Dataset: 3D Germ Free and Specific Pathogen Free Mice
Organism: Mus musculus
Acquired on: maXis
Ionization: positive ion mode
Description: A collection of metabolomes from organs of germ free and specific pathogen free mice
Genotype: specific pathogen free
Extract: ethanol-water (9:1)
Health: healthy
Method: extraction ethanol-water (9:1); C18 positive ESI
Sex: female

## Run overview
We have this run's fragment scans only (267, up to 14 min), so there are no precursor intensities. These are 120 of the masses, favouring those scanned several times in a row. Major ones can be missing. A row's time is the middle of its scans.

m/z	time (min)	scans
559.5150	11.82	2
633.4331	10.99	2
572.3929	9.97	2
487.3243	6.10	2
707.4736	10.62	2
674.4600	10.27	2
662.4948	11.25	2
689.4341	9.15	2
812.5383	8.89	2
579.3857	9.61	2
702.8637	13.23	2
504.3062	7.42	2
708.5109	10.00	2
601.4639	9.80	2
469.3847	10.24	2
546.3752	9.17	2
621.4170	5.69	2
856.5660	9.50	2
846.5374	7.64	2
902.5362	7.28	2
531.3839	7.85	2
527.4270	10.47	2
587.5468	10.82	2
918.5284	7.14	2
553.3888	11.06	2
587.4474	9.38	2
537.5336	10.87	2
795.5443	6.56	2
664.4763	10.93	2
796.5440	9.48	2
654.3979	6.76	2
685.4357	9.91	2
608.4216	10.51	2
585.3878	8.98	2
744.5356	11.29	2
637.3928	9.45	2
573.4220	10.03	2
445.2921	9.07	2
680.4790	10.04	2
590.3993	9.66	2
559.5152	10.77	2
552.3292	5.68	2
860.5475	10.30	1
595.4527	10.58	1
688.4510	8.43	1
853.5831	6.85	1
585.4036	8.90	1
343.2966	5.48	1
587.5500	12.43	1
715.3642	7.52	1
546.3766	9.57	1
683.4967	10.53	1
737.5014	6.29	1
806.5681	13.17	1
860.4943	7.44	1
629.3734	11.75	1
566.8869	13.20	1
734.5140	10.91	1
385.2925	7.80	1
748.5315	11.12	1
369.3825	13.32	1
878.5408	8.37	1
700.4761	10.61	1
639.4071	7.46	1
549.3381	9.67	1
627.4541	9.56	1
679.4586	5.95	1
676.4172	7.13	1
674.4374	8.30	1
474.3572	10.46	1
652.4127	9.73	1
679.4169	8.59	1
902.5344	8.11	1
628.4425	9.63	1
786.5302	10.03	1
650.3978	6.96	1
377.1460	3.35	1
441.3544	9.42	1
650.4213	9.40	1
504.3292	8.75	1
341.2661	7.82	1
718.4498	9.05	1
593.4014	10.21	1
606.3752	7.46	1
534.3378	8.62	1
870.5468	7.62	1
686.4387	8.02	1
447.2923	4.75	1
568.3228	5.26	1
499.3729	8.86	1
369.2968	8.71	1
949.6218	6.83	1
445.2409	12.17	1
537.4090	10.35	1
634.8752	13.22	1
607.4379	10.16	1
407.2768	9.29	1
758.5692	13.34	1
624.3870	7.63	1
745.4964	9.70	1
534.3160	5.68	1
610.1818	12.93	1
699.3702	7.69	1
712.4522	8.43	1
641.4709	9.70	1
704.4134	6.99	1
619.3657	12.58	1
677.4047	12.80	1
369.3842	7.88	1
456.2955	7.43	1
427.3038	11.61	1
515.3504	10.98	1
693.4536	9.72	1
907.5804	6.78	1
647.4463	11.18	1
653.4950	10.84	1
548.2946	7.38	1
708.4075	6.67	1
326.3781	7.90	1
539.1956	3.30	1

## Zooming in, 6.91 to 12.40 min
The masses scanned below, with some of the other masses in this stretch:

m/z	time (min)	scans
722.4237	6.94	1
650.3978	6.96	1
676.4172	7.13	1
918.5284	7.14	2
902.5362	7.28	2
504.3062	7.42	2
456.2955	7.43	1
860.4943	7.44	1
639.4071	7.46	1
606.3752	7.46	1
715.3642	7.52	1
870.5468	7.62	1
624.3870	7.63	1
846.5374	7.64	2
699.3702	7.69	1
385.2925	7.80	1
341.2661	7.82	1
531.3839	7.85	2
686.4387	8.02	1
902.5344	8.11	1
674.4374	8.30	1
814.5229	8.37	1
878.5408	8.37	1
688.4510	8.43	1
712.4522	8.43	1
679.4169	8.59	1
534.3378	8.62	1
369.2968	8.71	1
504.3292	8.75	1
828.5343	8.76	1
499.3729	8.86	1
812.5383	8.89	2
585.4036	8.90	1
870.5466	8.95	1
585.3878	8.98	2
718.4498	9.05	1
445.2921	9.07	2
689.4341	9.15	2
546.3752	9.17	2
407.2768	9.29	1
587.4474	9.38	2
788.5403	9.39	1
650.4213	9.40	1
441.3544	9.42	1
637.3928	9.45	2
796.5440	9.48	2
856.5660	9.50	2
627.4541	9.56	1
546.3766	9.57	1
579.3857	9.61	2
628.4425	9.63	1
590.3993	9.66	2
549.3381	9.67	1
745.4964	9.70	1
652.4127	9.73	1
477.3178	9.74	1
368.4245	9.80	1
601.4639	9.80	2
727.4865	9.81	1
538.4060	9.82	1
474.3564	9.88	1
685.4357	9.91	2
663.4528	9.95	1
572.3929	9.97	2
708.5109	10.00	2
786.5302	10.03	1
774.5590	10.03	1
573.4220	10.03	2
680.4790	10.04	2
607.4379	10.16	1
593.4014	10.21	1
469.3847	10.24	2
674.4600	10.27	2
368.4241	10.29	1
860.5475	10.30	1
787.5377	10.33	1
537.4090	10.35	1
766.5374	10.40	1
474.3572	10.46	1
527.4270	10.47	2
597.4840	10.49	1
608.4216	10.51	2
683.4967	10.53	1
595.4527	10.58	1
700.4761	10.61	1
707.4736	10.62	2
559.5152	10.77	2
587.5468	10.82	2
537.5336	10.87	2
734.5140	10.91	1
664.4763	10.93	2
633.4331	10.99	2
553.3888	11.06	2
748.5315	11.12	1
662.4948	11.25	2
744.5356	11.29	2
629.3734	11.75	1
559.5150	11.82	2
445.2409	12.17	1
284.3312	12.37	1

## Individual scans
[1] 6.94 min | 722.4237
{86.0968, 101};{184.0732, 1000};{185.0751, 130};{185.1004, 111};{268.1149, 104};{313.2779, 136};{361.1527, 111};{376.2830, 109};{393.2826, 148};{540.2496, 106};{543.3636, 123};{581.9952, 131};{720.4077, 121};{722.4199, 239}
Fragments with one fitting formula: 86.0968 C5H12N+.

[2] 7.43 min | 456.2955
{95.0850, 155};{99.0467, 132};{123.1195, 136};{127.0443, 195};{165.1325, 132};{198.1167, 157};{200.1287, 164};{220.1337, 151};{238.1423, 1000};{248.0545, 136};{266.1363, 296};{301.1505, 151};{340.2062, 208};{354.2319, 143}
Best ion formula, uncertain: C24H42NO7+. The call may need more than this one scan.

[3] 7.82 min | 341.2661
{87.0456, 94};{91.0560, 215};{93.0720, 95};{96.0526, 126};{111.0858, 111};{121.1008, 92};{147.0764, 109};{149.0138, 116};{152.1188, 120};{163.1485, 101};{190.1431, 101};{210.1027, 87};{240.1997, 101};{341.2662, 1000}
Fragments with one fitting formula: 121.1008 C9H13+.

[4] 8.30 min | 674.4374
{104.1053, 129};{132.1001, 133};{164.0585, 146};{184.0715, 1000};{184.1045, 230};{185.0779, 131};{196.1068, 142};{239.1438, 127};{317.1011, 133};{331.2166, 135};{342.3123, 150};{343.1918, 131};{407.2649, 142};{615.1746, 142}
Best ion formula, uncertain: C35H65NO9P+. A better scan would help confirm this.

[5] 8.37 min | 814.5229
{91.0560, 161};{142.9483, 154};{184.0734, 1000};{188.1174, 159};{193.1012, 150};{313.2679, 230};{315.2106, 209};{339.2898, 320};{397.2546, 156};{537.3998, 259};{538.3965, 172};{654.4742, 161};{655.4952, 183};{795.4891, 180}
Best ion formula, uncertain: C43H77NO11P+.
Annotated peaks: 193.1012 C15H13+; 315.2106 C24H27+; 339.2898 C21H39O3+; 397.2546 C29H33O+

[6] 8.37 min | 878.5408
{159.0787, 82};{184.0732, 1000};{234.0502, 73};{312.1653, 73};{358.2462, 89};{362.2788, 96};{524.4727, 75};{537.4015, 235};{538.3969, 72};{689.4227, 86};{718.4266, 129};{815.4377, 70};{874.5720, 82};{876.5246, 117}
Best ion formula, uncertain: C44H81NO14P+. This ion alone may not settle the call.
Annotated peaks: 312.1653 C12H26NO8+; 537.4015 C28H57O9+; 538.3969 C27H56NO9+; 689.4227 C32H66O13P+; 718.4266 C36H65NO11P+

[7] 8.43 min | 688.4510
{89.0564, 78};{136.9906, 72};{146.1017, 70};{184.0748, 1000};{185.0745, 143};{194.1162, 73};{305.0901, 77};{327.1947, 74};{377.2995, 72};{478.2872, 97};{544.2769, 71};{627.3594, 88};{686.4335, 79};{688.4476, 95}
Tentatively the lipid PS 30:1 (C36H68NO10P, [M+H-H2O]+). A better scan would help confirm this.

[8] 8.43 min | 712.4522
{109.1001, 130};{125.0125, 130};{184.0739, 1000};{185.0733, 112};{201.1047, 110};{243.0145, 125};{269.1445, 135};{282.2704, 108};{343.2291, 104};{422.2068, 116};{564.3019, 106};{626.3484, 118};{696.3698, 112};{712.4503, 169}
Best ion formula, uncertain: C38H67NO9P+.
Annotated peaks: 626.3484 C32H53NO9P+; 712.4503 precursor

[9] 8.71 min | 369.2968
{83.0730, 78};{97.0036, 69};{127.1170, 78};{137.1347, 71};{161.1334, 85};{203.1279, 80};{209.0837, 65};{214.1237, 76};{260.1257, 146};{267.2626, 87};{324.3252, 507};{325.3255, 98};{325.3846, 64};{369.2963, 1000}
Fragments with one fitting formula: 161.1334 C12H17+.

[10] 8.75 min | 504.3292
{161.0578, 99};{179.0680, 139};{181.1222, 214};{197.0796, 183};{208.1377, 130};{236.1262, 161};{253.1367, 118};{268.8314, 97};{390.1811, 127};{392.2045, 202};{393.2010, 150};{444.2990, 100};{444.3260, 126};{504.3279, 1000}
Best ion formula, uncertain: C27H47NNaO6+. A better scan would help confirm this.

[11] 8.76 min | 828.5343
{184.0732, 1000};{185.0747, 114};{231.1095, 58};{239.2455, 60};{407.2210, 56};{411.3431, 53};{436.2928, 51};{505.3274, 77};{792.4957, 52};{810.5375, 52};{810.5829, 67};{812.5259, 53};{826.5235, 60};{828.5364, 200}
Best ion formula, uncertain: C44H79NO11P+.
Annotated peaks: 436.2928 C21H42NO8+; 505.3274 C26H50O7P+; 828.5364 precursor

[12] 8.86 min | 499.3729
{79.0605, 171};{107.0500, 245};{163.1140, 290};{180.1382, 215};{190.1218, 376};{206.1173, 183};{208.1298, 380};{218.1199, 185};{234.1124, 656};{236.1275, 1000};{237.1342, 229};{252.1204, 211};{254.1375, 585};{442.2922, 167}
Fragments with one fitting formula: 107.0500 C7H7O+.

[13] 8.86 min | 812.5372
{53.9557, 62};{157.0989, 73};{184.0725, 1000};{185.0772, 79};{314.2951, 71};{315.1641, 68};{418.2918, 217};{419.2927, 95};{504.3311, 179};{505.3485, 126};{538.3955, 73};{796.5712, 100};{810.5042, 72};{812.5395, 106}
Tentatively the lipid PS 38:4 (C44H78NO10P, [M+H]+). A better scan would help confirm this.

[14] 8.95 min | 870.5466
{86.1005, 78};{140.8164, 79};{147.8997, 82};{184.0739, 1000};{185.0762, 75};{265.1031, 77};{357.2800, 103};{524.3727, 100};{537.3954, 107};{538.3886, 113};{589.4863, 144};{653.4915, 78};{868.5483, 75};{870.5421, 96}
Best ion formula, uncertain: C46H81NO12P+. Likely class: Glycerophospholipids.
Annotated peaks: 357.2800 C24H37O2+; 537.3954 C35H53O4+; 870.5421 precursor

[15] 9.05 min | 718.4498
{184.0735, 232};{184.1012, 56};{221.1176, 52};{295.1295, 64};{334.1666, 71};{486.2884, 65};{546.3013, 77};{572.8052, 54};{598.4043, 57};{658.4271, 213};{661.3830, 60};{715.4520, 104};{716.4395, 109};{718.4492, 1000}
Neutral losses: C2H4O2 to 658.4271.

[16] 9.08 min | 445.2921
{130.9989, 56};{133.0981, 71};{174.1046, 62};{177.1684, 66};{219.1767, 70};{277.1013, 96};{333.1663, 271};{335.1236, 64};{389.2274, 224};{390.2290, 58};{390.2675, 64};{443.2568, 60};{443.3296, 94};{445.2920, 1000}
Best ion formula, uncertain: C25H42NaO5+. This ion alone may not settle the call.

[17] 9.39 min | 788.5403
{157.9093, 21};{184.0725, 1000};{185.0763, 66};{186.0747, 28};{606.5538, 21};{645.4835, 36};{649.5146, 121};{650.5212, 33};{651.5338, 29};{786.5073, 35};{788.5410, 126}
Ion C42H79NO10P+, likely [M+H]+ of C42H78NO10P; structure open.
Annotated peaks: 649.5146 C36H74O7P+; 788.5410 precursor

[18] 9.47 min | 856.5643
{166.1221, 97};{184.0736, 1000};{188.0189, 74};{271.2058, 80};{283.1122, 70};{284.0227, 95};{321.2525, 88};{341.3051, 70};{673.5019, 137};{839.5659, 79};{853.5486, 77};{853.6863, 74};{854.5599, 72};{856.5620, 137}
Composition C46H83NO11P+; not identified further. A better scan would help confirm this.
Annotated peaks: 166.1221 C10H16NO+; 188.0189 C6H6NO6+; 271.2058 C19H27O+; 283.1122 C21H15O+; 341.3051 C21H41O3+

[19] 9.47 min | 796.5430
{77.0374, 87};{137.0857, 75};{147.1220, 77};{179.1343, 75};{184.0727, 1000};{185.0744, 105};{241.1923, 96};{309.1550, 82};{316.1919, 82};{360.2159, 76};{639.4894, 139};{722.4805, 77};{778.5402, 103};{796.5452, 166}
Best ion formula, uncertain: C44H79NO9P+. A better scan would help confirm this.
Annotated peaks: 316.1919 C19H26NO3+; 639.4894 C41H68O3P+; 778.5402 C44H77NO8P+; 796.5452 precursor

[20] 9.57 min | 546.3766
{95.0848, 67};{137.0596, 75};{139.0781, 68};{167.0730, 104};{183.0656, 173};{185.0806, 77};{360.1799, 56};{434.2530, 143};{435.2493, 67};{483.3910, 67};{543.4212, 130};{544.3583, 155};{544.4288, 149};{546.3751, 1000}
Fragments with one fitting formula: 95.0848 C7H11+.

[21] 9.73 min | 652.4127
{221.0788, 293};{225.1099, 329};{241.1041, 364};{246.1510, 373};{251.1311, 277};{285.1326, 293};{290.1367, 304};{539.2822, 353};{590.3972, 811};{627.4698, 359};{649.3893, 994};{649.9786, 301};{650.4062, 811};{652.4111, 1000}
No confident match or formula.

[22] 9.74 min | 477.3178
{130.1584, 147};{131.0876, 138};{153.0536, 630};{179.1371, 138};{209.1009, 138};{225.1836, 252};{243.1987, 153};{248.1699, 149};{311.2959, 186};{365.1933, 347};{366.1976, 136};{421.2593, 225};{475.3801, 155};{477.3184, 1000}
Fragments with one fitting formula: 130.1584 C8H20N+.

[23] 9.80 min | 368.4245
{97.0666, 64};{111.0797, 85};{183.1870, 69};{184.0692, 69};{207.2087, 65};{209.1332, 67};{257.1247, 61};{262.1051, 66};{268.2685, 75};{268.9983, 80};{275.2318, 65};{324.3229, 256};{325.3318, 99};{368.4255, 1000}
Best ion formula, uncertain: C25H54N+.

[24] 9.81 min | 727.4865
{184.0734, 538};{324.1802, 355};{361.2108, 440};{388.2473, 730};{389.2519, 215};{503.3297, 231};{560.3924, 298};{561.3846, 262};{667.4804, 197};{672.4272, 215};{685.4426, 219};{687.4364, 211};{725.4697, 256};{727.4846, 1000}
Neutral losses: C3H6 to 685.4426. Ranked ion formulas (unconfirmed): C40H68N2NaO8+, score 0.09.

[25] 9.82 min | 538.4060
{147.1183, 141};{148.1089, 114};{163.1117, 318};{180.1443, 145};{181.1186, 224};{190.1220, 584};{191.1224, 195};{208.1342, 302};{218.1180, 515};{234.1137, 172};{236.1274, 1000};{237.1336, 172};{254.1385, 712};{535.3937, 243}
Best ion formula, uncertain: C31H56NO6+.
Annotated peaks: 163.1117 C11H15O+; 190.1220 C12H16NO+; 208.1342 C12H18NO2+; 218.1180 C13H16NO2+; 234.1137 C13H16NO3+; 236.1274 C13H18NO3+; 254.1385 C13H20NO4+

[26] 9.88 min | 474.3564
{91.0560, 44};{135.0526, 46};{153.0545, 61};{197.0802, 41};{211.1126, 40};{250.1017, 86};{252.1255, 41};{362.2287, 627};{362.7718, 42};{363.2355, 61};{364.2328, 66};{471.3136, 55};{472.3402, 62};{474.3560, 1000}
Best ion formula, uncertain: C29H48NO4+.

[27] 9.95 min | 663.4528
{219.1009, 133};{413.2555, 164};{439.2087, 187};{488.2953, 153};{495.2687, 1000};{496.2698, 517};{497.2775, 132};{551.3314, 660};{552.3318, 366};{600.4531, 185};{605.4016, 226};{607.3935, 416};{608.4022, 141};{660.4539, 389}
Ion C42H64O4P+, likely [M+H]+ of C42H63O4P; structure open.

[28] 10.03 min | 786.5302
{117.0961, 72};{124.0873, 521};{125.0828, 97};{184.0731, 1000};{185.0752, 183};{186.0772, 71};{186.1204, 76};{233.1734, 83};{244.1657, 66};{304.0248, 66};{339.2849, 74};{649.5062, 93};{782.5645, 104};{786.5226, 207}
Tentatively the lipid PC 34:4;O2 (C42H77NO10P, [M]+).
Annotated peaks: 233.1734 C12H25O4+; 649.5062 C39H69O7+; 786.5226 precursor

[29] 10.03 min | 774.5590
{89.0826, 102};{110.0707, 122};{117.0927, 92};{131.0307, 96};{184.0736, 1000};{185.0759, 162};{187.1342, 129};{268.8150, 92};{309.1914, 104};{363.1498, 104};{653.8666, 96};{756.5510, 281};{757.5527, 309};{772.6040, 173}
Tentatively the lipid PC 34:2;O (C42H80NO9P, [M+H]+). A better scan would help confirm this.
Annotated peaks: 756.5510 C42H79NO8P+

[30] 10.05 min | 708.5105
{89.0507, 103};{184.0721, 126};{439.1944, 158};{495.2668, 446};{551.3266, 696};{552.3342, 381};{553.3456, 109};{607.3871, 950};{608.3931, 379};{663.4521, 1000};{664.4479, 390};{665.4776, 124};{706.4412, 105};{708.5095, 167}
Best ion formula, uncertain: C49H67NNaO+. A better scan would help confirm this.
Annotated peaks: 495.2668 C35H36NaO+; 551.3266 C39H44NaO+; 552.3342 C39H45NaO+•; 553.3456 C39H46NaO+; 663.4521 C47H60NaO+; 664.4479 C46H59NNaO+; 708.5095 precursor

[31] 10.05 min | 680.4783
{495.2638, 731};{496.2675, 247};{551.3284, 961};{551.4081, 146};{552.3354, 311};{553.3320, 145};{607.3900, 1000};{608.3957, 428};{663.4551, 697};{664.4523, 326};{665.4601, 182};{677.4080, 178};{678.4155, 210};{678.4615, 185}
Comes out with scan 27, and the two masses fit one molecule, C42H63O4P, as [M+H]+ there and [M+NH4]+ here. The ion is then C42H67NO4P+.
Annotated peaks: 495.2638 C30H40O4P+; 551.3284 C34H48O4P+; 552.3354 C34H49O4P+•; 607.3900 C38H56O4P+; 663.4551 C42H64O4P+; 664.4523 C41H63NO4P+

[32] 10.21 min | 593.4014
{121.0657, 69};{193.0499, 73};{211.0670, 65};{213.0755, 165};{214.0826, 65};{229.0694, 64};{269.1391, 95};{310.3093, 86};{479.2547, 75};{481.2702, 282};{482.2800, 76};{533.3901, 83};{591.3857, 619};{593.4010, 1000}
Best ion formula, uncertain: C32H58NaO8+. A better scan would help confirm this.

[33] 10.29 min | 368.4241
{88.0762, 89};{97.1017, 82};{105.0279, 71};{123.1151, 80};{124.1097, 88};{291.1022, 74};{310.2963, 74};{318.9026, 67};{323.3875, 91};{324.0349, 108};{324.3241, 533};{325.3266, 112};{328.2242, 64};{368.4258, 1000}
Best ion formula, uncertain: C25H54N+. A better scan would help confirm this.

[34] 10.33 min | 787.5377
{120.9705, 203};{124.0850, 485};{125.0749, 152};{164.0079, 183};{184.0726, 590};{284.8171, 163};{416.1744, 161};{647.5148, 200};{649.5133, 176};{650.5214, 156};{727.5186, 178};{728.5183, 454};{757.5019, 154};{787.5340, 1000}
Neutral losses: C2H4O2 to 727.5186.

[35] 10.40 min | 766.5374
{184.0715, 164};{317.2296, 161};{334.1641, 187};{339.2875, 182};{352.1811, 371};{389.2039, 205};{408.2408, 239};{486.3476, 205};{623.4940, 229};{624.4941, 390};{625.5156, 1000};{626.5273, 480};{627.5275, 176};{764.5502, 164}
Best ion formula, uncertain: C43H77NO8P+. Likely class: Glycerophospholipids.
Annotated peaks: 339.2875 C21H39O3+; 408.2408 C23H37O4P+•; 626.5273 C37H73NO4P+

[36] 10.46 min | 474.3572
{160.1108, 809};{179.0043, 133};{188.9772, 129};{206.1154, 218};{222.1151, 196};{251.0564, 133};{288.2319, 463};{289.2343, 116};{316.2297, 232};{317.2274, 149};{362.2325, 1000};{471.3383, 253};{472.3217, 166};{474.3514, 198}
Best ion formula, uncertain: C29H48NO4+.

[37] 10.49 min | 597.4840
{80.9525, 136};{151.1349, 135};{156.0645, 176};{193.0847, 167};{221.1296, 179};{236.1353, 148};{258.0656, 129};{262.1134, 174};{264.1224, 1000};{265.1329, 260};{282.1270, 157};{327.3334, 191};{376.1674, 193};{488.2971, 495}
Best ion formula, uncertain: C34H65N2O6+. This ion alone may not settle the call.

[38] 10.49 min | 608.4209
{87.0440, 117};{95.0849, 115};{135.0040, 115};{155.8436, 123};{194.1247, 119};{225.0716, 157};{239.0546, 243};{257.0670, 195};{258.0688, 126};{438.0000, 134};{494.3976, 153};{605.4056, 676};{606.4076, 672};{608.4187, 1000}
Fragments with one fitting formula: 95.0849 C7H11+, 87.0440 C4H7O2+.

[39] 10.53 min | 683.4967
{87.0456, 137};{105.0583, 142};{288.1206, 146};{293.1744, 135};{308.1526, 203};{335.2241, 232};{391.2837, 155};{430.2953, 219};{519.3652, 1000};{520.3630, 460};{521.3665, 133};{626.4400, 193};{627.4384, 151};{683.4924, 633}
Unassigned.

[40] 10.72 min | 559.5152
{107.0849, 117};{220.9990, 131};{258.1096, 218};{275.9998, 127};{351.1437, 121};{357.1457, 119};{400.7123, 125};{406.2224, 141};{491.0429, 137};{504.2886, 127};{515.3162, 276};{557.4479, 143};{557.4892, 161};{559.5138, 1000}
Best ion formula, uncertain: C34H68N2NaO2+. This ion alone may not settle the call. Some main peaks are unassigned, so the spectrum may be mixed.

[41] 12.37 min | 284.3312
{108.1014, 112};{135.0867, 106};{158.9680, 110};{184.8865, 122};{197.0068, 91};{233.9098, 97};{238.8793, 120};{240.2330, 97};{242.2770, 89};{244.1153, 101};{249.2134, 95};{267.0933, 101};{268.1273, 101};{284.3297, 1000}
Best ion formula, uncertain: C19H42N+.

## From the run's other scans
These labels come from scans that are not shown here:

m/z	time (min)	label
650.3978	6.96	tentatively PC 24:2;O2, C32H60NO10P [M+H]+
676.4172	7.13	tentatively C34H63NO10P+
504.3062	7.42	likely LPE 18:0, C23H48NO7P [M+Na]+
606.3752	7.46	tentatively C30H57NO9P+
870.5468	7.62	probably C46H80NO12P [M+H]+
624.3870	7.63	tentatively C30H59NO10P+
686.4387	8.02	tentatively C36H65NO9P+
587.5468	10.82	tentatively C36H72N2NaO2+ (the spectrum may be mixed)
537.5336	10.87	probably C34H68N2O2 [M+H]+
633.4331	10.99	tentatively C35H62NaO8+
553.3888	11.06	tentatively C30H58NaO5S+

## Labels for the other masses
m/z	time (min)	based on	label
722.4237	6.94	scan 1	unlabelled
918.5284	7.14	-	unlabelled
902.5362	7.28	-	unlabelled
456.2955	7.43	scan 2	tentatively C24H42NO7+
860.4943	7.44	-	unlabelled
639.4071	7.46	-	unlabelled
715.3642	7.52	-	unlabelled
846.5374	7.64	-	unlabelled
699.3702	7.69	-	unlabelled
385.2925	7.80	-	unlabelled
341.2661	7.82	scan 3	unlabelled
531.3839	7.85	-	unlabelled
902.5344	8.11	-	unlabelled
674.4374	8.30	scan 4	tentatively C35H65NO9P+
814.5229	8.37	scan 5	tentatively C43H77NO11P+
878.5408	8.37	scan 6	tentatively C44H81NO14P+
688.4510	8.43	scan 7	tentatively PS 30:1, C36H68NO10P [M+H-H2O]+
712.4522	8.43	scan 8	tentatively C38H67NO9P+
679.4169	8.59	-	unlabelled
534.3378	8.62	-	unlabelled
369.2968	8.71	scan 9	unlabelled
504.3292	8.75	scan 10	tentatively C27H47NNaO6+
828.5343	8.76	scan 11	tentatively C44H79NO11P+
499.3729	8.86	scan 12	unlabelled
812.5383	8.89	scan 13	tentatively PS 38:4, C44H78NO10P [M+H]+
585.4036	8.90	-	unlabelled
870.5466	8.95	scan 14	tentatively C46H81NO12P+
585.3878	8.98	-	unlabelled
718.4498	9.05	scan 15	unlabelled
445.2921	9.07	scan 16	tentatively C25H42NaO5+
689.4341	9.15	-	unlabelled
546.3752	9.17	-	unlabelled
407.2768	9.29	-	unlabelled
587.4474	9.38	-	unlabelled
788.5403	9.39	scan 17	probably C42H78NO10P [M+H]+
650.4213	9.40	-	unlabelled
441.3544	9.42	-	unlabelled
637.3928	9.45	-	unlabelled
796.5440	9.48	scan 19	tentatively C44H79NO9P+
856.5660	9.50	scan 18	probably C46H83NO11P+
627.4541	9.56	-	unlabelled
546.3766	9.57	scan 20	unlabelled
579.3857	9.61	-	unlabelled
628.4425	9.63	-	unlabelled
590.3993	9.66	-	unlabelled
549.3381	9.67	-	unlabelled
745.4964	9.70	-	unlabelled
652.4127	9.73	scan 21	unlabelled
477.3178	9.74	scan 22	unlabelled
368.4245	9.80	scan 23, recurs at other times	tentatively C25H54N+ (perhaps background, or a peak's tail)
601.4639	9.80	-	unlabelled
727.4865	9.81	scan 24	unlabelled
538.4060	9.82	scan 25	tentatively C31H56NO6+
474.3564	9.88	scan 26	tentatively C29H48NO4+
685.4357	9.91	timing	probably [M+Na]+ of the molecule that gives 663.4528 (C42H63O4P)
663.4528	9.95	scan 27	probably C42H63O4P [M+H]+
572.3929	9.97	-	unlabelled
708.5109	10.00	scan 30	tentatively C49H67NNaO+
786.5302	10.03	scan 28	tentatively PC 34:4;O2, C42H77NO10P [M]+
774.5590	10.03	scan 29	tentatively PC 34:2;O, C42H80NO9P [M+H]+
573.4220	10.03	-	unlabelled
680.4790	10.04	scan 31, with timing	probably [M+NH4]+ of the molecule that gives 663.4528 (C42H63O4P)
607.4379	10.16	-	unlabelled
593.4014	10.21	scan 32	tentatively C32H58NaO8+
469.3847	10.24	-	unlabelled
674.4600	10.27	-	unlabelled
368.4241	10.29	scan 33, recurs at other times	tentatively C25H54N+ (perhaps background, or a peak's tail)
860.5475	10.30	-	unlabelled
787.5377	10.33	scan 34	unlabelled
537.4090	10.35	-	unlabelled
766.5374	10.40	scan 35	tentatively C43H77NO8P+
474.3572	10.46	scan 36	tentatively C29H48NO4+
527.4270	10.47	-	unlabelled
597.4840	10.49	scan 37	tentatively C34H65N2O6+
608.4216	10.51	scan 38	unlabelled
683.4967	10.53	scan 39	unlabelled
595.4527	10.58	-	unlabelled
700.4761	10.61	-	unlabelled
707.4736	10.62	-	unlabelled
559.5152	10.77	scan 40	tentatively C34H68N2NaO2+ (the spectrum may be mixed)
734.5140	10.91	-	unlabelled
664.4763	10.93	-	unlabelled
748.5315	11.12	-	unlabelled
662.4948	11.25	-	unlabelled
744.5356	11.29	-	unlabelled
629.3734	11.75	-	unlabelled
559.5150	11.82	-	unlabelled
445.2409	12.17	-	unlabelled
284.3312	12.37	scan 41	tentatively C19H42N+

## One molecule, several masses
- At 9.95 min, 3 masses probably come from one molecule, C42H63O4P: 663.4528 [M+H]+, 685.4357 [M+Na]+ and 680.4790 [M+NH4]+.